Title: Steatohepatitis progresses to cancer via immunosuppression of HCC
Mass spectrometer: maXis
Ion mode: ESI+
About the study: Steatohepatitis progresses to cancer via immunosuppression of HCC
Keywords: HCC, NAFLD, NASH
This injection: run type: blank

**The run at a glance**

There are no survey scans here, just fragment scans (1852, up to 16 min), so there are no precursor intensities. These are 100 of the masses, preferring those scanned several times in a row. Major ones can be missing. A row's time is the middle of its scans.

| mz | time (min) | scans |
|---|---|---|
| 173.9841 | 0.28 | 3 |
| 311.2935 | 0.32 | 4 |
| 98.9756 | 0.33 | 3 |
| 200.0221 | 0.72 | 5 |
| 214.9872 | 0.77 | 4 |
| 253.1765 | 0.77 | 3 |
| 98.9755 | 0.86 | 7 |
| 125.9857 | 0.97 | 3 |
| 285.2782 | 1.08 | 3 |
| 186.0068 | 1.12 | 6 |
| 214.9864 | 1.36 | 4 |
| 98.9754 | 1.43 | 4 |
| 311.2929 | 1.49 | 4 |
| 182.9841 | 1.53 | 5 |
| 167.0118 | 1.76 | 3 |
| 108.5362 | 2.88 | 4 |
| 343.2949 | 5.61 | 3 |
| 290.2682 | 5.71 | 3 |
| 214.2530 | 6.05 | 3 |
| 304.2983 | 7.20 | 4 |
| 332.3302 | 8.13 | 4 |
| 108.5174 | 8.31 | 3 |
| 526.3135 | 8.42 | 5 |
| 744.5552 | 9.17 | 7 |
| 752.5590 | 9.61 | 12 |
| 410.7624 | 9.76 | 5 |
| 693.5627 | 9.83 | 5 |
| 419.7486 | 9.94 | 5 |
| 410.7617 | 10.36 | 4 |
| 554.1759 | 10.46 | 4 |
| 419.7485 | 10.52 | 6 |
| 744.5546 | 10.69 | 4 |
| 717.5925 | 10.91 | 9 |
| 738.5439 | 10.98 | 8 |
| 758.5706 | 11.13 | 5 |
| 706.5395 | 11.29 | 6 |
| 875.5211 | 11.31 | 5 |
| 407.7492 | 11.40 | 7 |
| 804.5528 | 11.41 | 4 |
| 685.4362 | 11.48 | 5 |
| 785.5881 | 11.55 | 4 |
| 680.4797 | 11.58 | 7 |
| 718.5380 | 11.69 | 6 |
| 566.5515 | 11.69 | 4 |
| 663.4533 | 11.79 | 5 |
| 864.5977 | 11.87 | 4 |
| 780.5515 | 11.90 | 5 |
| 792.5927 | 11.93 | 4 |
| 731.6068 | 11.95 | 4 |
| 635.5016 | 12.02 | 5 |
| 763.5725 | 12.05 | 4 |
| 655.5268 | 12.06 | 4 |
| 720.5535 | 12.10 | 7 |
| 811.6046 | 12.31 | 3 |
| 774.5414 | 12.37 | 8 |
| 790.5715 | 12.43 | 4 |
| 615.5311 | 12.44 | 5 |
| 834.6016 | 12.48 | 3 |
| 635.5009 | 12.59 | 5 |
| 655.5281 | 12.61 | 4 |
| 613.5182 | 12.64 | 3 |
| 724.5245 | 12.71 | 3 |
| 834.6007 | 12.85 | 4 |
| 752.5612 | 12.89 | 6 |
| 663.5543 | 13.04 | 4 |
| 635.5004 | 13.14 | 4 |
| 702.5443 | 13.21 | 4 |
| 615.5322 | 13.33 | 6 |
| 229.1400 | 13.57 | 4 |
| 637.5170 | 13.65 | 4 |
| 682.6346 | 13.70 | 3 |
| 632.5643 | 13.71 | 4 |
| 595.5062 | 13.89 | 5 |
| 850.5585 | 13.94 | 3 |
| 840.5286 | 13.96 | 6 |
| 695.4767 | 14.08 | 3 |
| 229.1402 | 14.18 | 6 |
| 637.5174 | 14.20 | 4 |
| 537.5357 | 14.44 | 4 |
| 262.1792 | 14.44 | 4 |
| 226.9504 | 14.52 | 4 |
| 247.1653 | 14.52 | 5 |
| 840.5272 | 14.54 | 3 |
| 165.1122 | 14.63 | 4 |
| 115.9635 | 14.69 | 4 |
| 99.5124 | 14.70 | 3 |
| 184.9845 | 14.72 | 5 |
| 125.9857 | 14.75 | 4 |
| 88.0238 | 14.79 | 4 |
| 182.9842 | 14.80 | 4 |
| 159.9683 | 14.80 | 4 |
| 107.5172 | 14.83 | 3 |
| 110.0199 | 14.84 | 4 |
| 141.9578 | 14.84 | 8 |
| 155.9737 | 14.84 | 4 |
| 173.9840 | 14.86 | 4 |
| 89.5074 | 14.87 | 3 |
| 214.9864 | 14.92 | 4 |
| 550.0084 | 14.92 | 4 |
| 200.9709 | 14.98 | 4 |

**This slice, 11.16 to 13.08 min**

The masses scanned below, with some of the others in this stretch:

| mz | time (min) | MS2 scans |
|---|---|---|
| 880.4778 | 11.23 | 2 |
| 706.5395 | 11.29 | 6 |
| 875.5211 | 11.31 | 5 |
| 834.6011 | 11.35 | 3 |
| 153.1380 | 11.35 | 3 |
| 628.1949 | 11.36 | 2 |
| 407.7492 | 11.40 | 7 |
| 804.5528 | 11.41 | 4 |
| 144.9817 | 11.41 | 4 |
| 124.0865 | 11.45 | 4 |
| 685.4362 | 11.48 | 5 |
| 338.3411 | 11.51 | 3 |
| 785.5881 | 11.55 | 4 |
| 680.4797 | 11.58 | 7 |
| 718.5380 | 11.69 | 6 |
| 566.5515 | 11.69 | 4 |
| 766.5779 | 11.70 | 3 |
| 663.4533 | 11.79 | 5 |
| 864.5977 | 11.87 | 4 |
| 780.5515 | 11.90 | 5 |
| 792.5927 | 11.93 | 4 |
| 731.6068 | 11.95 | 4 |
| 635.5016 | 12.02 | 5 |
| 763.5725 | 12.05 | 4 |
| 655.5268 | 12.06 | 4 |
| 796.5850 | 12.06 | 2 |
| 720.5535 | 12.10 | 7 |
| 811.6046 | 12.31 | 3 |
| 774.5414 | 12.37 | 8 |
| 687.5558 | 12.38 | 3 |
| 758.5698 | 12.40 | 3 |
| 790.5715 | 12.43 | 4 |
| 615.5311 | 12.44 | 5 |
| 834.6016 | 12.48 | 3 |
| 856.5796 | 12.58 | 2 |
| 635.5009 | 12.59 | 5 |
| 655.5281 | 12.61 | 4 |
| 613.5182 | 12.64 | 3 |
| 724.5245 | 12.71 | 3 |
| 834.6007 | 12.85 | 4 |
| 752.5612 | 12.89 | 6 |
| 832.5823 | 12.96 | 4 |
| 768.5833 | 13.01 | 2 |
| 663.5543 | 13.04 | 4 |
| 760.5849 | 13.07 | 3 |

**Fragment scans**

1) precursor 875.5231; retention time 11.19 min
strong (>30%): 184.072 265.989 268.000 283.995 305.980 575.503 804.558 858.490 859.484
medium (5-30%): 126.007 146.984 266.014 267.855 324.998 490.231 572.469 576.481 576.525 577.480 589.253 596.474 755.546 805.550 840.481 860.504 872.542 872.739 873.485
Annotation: Losses from the precursor: NH3 to 858.490, H2O + NH3 to 840.481. Formula: undetermined. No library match.

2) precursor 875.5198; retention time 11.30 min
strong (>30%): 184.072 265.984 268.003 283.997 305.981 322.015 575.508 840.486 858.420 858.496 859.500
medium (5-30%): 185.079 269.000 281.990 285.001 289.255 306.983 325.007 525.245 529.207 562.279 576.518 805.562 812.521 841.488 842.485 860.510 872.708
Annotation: Losses from the precursor: NH3 to 858.496, H2O + NH3 to 840.486. Formula: undetermined. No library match.

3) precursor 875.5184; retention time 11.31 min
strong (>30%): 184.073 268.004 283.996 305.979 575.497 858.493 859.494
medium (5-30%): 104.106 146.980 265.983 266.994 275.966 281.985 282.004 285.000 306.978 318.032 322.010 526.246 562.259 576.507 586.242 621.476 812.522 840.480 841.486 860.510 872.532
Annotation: Losses from the precursor: NH3 to 858.493, H2O + NH3 to 840.480. Formula: undetermined. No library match.

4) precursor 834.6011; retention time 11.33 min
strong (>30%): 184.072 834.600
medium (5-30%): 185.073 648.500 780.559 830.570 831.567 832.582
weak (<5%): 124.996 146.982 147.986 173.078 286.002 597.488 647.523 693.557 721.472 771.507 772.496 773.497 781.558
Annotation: Probably PC 40:6, C48H84NO8P, as [M+H]+.
Fragment ions:
  834.600 = C48H85NO8P+ precursor
  780.559 = C44H79NO8P+ (loss of C4H6)
  648.500 = C35H71NO7P+
  184.072 = C5H15NO4P+

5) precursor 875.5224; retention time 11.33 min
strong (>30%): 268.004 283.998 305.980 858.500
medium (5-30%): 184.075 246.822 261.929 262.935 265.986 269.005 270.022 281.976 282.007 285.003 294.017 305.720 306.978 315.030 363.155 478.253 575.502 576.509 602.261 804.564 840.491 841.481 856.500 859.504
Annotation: Losses from the precursor: NH3 to 858.500, H2O + NH3 to 840.491. Formula: undetermined. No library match.

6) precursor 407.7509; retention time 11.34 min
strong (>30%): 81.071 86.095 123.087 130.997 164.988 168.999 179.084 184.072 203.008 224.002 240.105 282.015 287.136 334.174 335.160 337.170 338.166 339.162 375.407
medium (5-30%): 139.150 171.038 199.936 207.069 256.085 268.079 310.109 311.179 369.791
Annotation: Formula: undetermined. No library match.

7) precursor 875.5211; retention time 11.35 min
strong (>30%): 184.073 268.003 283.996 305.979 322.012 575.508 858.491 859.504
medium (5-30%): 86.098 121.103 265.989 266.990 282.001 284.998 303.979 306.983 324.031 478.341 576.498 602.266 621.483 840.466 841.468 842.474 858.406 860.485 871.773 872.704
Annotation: Losses from the precursor: NH3 to 858.491. Formula: undetermined. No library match.

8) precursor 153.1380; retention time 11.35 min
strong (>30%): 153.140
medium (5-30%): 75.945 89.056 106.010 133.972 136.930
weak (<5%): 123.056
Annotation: Best ion formula, uncertain: C9H17N2+. This scan alone may not settle the call.

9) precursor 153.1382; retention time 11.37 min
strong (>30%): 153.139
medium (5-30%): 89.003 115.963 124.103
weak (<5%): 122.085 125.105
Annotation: Ion formula C9H17N2+; adduct and structure open. This scan alone may not settle the call.

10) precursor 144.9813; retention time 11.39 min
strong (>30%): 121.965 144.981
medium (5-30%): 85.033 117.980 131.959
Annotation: Likely inorganic or metal-containing ion.

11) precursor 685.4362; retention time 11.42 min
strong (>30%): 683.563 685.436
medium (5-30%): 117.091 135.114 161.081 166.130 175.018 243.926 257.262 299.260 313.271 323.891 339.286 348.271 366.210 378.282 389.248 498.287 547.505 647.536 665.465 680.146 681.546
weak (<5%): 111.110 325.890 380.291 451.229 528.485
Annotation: Ion formula C42H63NaO4P+; adduct and structure open. This ion alone may not settle the call.

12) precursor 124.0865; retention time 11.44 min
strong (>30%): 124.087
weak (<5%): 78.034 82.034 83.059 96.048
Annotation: Best ion formula, uncertain: C6H10N3+. This scan alone may not settle the call.

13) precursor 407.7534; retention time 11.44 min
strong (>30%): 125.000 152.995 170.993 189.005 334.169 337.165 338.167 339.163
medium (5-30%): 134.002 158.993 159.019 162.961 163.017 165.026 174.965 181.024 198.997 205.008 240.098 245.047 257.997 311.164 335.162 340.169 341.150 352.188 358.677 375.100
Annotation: Formula: undetermined. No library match.

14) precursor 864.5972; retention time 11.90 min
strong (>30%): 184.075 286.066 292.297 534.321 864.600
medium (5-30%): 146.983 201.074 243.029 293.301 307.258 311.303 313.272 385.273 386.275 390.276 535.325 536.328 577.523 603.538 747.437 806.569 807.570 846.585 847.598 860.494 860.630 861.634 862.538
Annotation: Best ion formula, uncertain: C45H87NO12P+.
Fragment ions:
  864.600 = C45H87NO12P+ precursor
  846.585 = C45H85NO11P+ (loss of H2O)
  807.570 = C43H84O11P+ (loss of C2H3NO)
  603.538 = C39H71O4+
  577.523 = C37H69O4+
  313.272 = C19H37O3+
  292.297 = C20H38N+
  201.074 = C9H13O5+
  146.983 = C4H4O4P+

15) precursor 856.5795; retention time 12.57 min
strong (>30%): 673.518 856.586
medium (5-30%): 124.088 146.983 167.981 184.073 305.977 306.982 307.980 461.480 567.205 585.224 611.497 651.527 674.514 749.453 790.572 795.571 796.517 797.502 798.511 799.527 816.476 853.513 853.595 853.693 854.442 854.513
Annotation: A weak lead: PC 40:6, C48H84NO8P, [M+Na]+. This scan alone may not settle the call.
Fragment ions:
  856.586 = C48H84NNaO8P+ precursor
  799.527 = C45H77NaO8P+ (loss of C3H7N)
  798.511 = C44H74NNaO8P+ (loss of C4H10)
  797.502 = C45H75NaO8P+ (loss of C3H9N)
  796.517 = C45H76NNaO7P+ (loss of C3H8O)
  167.981 = C4H4NNaO3P+

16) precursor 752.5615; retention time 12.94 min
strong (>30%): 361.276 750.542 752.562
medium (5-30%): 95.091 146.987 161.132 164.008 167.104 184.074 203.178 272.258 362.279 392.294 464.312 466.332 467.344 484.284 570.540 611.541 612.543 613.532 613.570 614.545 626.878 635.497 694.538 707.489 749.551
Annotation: Best ion formula, uncertain: C43H79NO7P+. Class: Glycerophospholipids.
Fragment ions:
  752.562 = C43H79NO7P+ precursor
  613.532 = C37H74O4P+
  612.543 = C37H75NO3P+
  611.541 = C41H71O3+
  484.284 = C25H43NO6P+
  467.344 = C24H52O6P+
  466.332 = C23H49NO6P+
  464.312 = C23H47NO6P+
  361.276 = C23H37O3+
  272.258 = C16H34NO2+
  203.178 = C15H23+
  161.132 = C12H17+

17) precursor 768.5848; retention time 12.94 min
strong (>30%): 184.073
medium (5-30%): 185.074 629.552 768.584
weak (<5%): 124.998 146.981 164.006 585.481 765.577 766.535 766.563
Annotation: Probably PC O-36:4, C44H82NO7P, as [M+H]+. This scan alone may not settle the call.
Fragment ions:
  768.584 = C44H83NO7P+ precursor
  629.552 = C41H73O4+
  585.481 = C38H65O4+
  184.073 = C5H15NO4P+

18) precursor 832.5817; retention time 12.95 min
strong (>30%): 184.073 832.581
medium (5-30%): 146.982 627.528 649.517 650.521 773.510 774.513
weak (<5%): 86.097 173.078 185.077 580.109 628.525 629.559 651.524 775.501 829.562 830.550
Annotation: Best ion formula, uncertain: C46H84NNaO8P+. Class: Glycerophospholipids.
Fragment ions:
  832.581 = C46H84NNaO8P+ precursor
  773.510 = C43H75NaO8P+ (loss of C3H9N)
  146.982 = C2H5NaO4P+

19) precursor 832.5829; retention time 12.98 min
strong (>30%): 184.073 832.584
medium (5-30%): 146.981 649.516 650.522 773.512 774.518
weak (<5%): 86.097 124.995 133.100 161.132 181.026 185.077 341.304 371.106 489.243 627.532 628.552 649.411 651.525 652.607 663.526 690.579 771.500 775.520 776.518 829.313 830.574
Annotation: Best ion formula, uncertain: C46H84NNaO8P+. Class: Glycerophospholipids.
Fragment ions:
  832.584 = C46H84NNaO8P+ precursor
  773.512 = C43H75NaO8P+ (loss of C3H9N)
  341.304 = C21H41O3+
  146.981 = C2H5NaO4P+
  86.097 = C5H12N+

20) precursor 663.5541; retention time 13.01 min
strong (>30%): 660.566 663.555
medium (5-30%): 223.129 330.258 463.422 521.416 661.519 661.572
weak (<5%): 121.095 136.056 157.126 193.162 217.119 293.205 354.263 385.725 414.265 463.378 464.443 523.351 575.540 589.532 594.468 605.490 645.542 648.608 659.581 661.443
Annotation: Formula: undetermined. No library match.

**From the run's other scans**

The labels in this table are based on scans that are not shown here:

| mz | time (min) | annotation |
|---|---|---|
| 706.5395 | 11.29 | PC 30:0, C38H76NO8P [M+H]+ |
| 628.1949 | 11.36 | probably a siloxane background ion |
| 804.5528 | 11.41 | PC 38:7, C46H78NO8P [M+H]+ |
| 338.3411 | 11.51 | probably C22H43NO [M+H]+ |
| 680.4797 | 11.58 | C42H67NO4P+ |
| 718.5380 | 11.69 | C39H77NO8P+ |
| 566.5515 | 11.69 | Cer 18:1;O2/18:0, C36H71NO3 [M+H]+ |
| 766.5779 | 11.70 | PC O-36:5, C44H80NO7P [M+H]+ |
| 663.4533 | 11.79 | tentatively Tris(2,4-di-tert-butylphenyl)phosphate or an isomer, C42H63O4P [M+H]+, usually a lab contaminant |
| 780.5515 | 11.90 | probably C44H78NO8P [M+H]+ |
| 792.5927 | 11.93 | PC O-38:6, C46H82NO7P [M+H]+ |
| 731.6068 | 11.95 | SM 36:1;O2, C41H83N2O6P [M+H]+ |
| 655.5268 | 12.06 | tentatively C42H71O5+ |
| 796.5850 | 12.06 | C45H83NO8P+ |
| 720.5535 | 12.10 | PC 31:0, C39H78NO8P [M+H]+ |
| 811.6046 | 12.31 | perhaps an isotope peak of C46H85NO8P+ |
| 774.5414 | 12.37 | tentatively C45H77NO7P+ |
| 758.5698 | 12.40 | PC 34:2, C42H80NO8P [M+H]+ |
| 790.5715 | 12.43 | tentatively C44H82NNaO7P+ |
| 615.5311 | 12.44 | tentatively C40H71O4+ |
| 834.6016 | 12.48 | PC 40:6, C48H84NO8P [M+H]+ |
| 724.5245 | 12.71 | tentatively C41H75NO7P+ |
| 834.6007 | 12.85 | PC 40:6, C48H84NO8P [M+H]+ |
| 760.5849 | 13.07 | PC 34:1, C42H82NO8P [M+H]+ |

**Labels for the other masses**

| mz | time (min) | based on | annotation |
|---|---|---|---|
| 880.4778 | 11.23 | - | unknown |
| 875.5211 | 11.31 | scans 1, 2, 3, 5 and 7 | unknown |
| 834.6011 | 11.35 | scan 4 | likely PC 40:6, C48H84NO8P [M+H]+ |
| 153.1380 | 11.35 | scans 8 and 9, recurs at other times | tentatively C9H17N2+ (perhaps background, or a peak's tail) |
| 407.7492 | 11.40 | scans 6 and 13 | unknown |
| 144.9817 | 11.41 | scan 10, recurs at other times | probably an inorganic or metal-containing ion (perhaps background, or a peak's tail) |
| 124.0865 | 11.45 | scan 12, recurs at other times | tentatively C6H10N3+ (perhaps background, or a peak's tail) |
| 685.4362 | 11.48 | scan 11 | probably C42H63NaO4P+ |
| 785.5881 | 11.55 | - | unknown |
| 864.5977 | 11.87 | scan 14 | tentatively C45H87NO12P+ |
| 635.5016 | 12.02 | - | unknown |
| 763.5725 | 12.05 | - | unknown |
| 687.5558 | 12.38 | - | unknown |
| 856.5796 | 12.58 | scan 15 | tentatively PC 40:6, C48H84NO8P [M+Na]+ |
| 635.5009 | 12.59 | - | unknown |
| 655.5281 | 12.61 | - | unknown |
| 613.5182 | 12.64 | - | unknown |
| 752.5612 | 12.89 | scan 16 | tentatively C43H79NO7P+ |
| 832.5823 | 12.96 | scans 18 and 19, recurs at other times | tentatively C46H84NNaO8P+ (perhaps background, or a peak's tail) |
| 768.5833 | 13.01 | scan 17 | likely PC O-36:4, C44H82NO7P [M+H]+ |
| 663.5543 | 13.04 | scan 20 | unknown |